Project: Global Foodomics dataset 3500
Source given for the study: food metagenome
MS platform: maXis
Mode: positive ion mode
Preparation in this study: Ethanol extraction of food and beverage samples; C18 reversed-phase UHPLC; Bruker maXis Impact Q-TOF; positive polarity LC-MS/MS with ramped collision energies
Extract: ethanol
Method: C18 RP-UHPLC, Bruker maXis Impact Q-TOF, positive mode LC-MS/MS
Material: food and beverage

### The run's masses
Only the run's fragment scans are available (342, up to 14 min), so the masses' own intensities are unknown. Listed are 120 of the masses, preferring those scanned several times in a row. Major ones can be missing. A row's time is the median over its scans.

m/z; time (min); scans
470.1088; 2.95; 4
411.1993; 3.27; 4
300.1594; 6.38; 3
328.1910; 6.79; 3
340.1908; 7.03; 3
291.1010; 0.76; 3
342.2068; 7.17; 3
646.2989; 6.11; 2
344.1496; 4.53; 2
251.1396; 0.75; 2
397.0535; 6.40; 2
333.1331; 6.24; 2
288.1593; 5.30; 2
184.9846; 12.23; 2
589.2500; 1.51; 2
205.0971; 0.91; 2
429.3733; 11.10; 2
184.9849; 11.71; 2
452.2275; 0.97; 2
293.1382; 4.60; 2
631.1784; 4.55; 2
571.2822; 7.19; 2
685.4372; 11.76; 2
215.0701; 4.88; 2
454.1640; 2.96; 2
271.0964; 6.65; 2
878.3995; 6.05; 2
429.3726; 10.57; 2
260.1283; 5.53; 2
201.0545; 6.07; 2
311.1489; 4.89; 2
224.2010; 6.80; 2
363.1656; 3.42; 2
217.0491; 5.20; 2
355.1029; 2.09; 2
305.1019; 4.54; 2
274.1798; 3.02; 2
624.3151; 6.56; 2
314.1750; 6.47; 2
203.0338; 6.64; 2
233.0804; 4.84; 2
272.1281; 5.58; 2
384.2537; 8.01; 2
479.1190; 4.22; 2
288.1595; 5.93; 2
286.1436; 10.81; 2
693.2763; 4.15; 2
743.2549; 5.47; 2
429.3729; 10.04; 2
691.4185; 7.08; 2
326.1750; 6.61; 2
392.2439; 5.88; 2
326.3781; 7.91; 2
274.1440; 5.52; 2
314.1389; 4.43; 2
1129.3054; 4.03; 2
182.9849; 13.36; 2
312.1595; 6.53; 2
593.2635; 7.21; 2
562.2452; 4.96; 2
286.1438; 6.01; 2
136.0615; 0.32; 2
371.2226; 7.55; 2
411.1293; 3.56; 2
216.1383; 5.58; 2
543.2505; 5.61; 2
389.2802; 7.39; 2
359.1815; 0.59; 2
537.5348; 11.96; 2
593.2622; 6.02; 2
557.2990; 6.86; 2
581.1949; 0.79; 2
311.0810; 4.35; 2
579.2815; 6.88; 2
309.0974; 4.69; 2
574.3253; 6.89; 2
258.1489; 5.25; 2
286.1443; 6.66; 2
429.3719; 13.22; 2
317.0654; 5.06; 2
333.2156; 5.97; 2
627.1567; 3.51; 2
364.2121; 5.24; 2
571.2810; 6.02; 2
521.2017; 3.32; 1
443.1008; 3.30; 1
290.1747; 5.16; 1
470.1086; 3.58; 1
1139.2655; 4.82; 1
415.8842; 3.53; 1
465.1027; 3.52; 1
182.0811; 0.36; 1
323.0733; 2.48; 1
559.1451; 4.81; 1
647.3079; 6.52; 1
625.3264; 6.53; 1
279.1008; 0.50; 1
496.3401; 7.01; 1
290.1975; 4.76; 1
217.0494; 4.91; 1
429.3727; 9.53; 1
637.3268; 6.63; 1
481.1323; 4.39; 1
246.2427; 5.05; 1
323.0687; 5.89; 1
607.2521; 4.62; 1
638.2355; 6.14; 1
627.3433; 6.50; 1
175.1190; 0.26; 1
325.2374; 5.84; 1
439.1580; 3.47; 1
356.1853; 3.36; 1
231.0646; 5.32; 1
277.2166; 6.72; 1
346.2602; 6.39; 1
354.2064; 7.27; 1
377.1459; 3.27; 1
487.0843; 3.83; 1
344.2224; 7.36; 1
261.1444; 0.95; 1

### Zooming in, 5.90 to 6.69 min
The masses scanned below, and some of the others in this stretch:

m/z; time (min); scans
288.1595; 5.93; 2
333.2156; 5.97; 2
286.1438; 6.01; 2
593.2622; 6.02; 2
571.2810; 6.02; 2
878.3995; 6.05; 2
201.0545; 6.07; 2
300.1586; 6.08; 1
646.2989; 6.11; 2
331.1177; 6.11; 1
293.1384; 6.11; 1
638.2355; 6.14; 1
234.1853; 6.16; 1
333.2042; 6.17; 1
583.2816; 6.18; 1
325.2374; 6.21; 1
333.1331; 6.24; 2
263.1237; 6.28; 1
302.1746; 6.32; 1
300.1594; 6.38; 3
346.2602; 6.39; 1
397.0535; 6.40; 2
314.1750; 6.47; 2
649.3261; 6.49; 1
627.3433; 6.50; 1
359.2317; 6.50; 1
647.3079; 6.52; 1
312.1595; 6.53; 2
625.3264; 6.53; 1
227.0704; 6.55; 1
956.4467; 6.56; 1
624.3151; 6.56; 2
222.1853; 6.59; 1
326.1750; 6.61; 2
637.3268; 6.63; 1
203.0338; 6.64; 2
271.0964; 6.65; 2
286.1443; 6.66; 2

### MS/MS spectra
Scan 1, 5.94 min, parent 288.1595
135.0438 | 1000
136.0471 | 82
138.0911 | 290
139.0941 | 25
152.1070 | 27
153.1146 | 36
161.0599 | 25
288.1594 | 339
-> Diagnostic: 135.0438 methylenedioxybenzyl or methoxybenzoyl. Neutral formula C17H21NO3 ([M+H]+); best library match Piperanine, SMILES O=C(C=CCCc1ccc2c(c1)OCO2)N1CCCCC1. Isomers are not excluded.

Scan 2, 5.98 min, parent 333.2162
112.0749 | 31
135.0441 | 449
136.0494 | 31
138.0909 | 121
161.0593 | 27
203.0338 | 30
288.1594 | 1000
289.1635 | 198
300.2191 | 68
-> Fragment formulas: 288.1594 C17H22NO3+, 138.0909 C8H12NO+, 135.0441 C8H7O2+. Tentative composition C19H29N2O3+. (p = 0.73)

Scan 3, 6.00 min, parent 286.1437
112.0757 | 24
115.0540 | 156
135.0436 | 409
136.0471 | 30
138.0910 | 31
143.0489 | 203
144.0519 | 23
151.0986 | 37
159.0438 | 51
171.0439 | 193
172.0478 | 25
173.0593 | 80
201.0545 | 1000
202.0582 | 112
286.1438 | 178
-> Neutral losses: C5H11N (piperidine) to 201.0545. Level 2: Piperine | C17H19NO3 | [M+H]+ | O=C(C=CC=Cc1ccc2c(c1)OCO2)N1CCCCC1

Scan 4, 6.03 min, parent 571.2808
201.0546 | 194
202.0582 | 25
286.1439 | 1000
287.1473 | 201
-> Comes out with scan 3, and together they fit one molecule, C17H19NO3, as [M+H]+ there and [2M+H]+ here. The ion is then C34H39N2O6+.

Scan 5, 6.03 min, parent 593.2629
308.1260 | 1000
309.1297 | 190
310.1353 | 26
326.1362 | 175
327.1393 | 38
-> Elutes with scan 3, and together they fit one molecule, C17H19NO3, as [M+H]+ there and [2M+Na]+ here. The ion is then C34H38N2NaO6+.

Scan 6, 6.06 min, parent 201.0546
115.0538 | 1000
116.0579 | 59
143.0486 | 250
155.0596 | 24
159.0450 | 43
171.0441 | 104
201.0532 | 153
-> Assigned product ions: 171.0441 C11H7O2+, 143.0486 C10H7O+, 115.0538 C9H7+. The ion is C12H9O3+. (p = 1.00)

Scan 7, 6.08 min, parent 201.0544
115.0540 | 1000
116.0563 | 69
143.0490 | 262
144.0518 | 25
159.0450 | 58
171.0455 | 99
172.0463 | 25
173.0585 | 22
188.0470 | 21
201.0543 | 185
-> Losses from the precursor: C3H2O3 to 115.0540. Tentative composition C12H9O3+. Possibly formed in the source. (p = 0.58)

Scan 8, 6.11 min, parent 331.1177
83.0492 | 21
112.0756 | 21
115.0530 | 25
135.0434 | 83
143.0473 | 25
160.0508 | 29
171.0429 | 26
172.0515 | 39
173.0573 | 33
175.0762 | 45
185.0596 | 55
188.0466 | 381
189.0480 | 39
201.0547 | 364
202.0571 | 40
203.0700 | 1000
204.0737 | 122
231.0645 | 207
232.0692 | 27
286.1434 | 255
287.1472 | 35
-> Peaks explained: 231.0645 C13H11O4+, 203.0700 C12H11O3+, 201.0547 C12H9O3+. C18H19O6+; most likely C18H18O6 as [M+H]+. No structure assigned. (p = 0.90)

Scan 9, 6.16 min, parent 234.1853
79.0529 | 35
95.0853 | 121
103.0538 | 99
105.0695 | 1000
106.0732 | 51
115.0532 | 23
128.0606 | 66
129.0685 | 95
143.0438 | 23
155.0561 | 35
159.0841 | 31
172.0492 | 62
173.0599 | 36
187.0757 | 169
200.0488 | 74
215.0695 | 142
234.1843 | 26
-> Tentative composition C15H24NO+. This spectrum alone may not be enough to confirm it. (p = 0.84)

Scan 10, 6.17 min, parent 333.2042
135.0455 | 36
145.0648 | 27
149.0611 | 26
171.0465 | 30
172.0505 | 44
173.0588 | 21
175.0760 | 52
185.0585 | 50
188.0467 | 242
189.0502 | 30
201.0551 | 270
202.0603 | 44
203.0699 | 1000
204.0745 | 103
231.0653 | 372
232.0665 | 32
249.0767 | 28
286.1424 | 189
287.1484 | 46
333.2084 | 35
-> Tentative composition C18H30NaO4+. A better scan would help confirm this. Much of the strong signal is not assigned to this ion.

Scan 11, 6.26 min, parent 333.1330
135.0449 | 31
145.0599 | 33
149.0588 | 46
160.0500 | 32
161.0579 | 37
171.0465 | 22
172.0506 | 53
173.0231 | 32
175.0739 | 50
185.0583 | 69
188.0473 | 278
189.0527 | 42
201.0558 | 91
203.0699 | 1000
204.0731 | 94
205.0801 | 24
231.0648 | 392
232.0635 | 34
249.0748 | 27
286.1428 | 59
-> Tentative composition C18H21O6+. Another ion of the same compound would help confirm this. (p = 0.62)

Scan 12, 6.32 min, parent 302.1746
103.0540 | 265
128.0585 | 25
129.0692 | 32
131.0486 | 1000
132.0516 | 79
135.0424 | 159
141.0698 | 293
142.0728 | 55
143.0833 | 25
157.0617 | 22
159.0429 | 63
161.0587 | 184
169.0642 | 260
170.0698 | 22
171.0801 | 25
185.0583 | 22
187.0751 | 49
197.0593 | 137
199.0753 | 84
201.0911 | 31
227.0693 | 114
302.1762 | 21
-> Assigned product ions: 141.0698 C11H9+, 131.0486 C9H7O+. Tentative composition C18H24NO3+. (p = 0.57)

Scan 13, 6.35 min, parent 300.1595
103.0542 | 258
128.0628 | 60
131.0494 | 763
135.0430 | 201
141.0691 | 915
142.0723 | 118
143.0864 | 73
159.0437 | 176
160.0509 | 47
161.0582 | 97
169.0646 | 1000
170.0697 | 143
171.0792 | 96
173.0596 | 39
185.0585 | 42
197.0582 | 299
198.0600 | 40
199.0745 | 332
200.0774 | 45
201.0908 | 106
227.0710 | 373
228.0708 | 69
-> Assigned ions: 169.0646 C12H9O+, 141.0691 C11H9+. The ion is C18H22NO3+. (p = 1.00)

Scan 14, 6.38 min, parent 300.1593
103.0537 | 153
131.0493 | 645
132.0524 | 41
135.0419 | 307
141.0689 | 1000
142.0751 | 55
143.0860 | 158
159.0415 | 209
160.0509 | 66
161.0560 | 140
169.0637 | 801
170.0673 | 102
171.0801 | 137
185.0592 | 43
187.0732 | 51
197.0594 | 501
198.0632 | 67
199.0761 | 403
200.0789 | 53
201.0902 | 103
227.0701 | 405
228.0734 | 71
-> Tentative composition C18H22NO3+. This spectrum alone may not be enough to confirm it. (p = 0.82)

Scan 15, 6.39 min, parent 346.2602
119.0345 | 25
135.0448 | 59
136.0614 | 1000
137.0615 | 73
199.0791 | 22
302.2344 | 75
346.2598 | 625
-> Small ions: 136.0614 C5H6N5+. Often a marker: 136.0614 (protonated adenine); isomers are possible. Formula candidates: C19H32N5O+, score 0.41.

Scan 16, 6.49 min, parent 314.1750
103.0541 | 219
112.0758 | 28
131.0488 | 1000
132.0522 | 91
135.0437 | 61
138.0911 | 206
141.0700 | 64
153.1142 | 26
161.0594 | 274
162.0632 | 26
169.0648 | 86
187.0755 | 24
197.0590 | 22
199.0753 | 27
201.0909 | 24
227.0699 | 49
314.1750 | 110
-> Fragments: 161.0594 C10H9O2+, 138.0911 C8H12NO+, 131.0488 C9H7O+, 103.0541 C8H7+. The ion is C19H24NO3+. (p = 1.00)

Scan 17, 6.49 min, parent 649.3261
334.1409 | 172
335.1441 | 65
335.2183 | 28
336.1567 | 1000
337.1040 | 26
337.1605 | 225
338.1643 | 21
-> Fragment formulas: 336.1567 C19H23NNaO3+, 334.1409 C19H21NNaO3+. Tentative composition C38H46N2NaO6+. (p = 0.83)

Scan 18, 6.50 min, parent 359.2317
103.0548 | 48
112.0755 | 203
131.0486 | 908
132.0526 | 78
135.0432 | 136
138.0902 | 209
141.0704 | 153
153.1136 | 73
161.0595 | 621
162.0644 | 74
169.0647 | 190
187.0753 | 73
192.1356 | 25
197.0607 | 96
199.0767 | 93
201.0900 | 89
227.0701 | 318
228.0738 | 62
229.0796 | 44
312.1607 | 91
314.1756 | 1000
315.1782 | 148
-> Small ions: 153.1136 C7H13N4+, 131.0486 C9H7O+, 112.0755 C6H10NO+. Formula candidates: C21H31N2O3+, score 0.11.

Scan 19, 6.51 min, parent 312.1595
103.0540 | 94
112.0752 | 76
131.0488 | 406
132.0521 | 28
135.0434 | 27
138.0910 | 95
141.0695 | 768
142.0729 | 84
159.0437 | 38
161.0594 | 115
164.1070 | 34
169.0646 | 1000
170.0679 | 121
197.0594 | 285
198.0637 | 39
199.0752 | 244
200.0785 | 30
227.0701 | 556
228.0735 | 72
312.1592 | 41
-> Assigned ions: 227.0701 C14H11O3+, 199.0752 C13H11O2+, 197.0594 C13H9O2+, 169.0646 C12H9O+, 141.0695 C11H9+, 131.0488 C9H7O+. The ion is C19H22NO3+. (p = 1.00)

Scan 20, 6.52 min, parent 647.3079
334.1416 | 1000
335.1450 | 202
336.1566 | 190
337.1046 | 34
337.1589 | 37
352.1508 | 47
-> Formula candidates: C31H51O12S+, score 0.09.

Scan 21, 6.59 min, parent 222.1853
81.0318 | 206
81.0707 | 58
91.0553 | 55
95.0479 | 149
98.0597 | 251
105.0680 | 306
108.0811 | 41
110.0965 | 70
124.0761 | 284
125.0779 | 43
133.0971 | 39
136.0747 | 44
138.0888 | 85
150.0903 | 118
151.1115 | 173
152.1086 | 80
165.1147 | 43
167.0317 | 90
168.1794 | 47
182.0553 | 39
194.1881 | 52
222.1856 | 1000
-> Tentative composition C14H24NO+. This spectrum alone may not be enough to confirm it.

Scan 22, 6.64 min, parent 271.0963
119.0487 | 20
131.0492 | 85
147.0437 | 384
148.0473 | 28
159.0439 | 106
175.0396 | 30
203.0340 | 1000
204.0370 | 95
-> Losses from the precursor: C5H8 to 203.0340. Assigned ions: 203.0340 C11H7O4+, 159.0439 C10H7O2+, 147.0437 C9H7O2+, 131.0492 C9H7O+. [M+H]+ of C16H14O4; best candidate, uncertain: Imperatorin, CC(C)=CCOc1c2occc2cc2ccc(=O)oc12. (p = 0.61).
Candidates for C16H14O4 [M+H]+, with the chance of each: Imperatorin, CC(C)=CCOc1c2occc2cc2ccc(=O)oc12 0.61; isoimperatorin, CC(C)=CCOc1c2ccoc2cc2oc(=O)ccc12 0.09; 9-(2-methylbut-3-en-2-yloxy)furo[3,2-g]chromen-7-one, C=CC(C)(C)Oc1c2occc2cc2ccc(=O)oc12 0.09; something else 0.21

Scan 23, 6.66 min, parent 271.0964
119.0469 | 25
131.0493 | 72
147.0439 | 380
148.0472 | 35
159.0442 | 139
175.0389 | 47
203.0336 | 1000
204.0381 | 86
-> Losses from the precursor: C5H8 to 203.0336. Assigned product ions: 203.0336 C11H7O4+, 159.0442 C10H7O2+, 147.0439 C9H7O2+. [M+H]+ of C16H14O4; best candidate, uncertain: Imperatorin, CC(C)=CCOc1c2occc2cc2ccc(=O)oc12. (p = 0.61).
Candidates for C16H14O4 [M+H]+, with the chance of each: Imperatorin, CC(C)=CCOc1c2occc2cc2ccc(=O)oc12 0.61; isoimperatorin, CC(C)=CCOc1c2ccoc2cc2oc(=O)ccc12 0.09; 9-(2-methylbut-3-en-2-yloxy)furo[3,2-g]chromen-7-one, C=CC(C)(C)Oc1c2occc2cc2ccc(=O)oc12 0.09; something else 0.21

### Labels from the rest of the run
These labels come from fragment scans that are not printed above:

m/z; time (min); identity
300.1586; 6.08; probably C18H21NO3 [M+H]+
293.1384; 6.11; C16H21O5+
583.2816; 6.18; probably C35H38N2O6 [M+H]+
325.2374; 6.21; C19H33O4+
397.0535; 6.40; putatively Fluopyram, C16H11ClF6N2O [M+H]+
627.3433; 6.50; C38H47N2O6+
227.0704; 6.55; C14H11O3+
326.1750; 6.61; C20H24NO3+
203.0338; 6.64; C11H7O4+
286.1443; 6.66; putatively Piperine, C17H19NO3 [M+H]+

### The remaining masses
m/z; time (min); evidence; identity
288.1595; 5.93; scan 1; putatively Piperanine, C17H21NO3 [M+H]+
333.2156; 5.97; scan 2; tentatively C19H29N2O3+
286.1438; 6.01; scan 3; putatively Piperine, C17H19NO3 [M+H]+
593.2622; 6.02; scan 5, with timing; probably [2M+Na]+ of the molecule that gives 286.1438 (putatively Piperine)
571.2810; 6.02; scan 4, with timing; probably [2M+H]+ of the molecule that gives 286.1438 (putatively Piperine)
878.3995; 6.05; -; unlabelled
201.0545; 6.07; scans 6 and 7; C12H9O3+
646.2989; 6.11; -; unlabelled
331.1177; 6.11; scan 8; probably C18H18O6 [M+H]+
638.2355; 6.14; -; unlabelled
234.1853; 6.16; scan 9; tentatively C15H24NO+
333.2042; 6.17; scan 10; tentatively C18H30NaO4+ (the spectrum may be mixed)
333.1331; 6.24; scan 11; tentatively C18H21O6+
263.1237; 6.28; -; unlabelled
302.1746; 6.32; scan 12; tentatively C18H24NO3+
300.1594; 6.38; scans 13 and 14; C18H22NO3+
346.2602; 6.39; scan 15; unlabelled
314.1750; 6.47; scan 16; C19H24NO3+
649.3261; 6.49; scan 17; tentatively C38H46N2NaO6+
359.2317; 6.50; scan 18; unlabelled
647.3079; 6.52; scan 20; unlabelled
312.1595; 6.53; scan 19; C19H22NO3+
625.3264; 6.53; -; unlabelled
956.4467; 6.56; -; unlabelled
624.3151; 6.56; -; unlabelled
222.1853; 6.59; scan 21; tentatively C14H24NO+
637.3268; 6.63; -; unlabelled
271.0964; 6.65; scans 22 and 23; tentatively Imperatorin, C16H14O4 [M+H]+

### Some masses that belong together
- At 6.01 min, 3 masses probably come from one molecule, putatively Piperine (C17H19NO3): 286.1438 [M+H]+, 571.2810 [2M+H]+ and 593.2622 [2M+Na]+.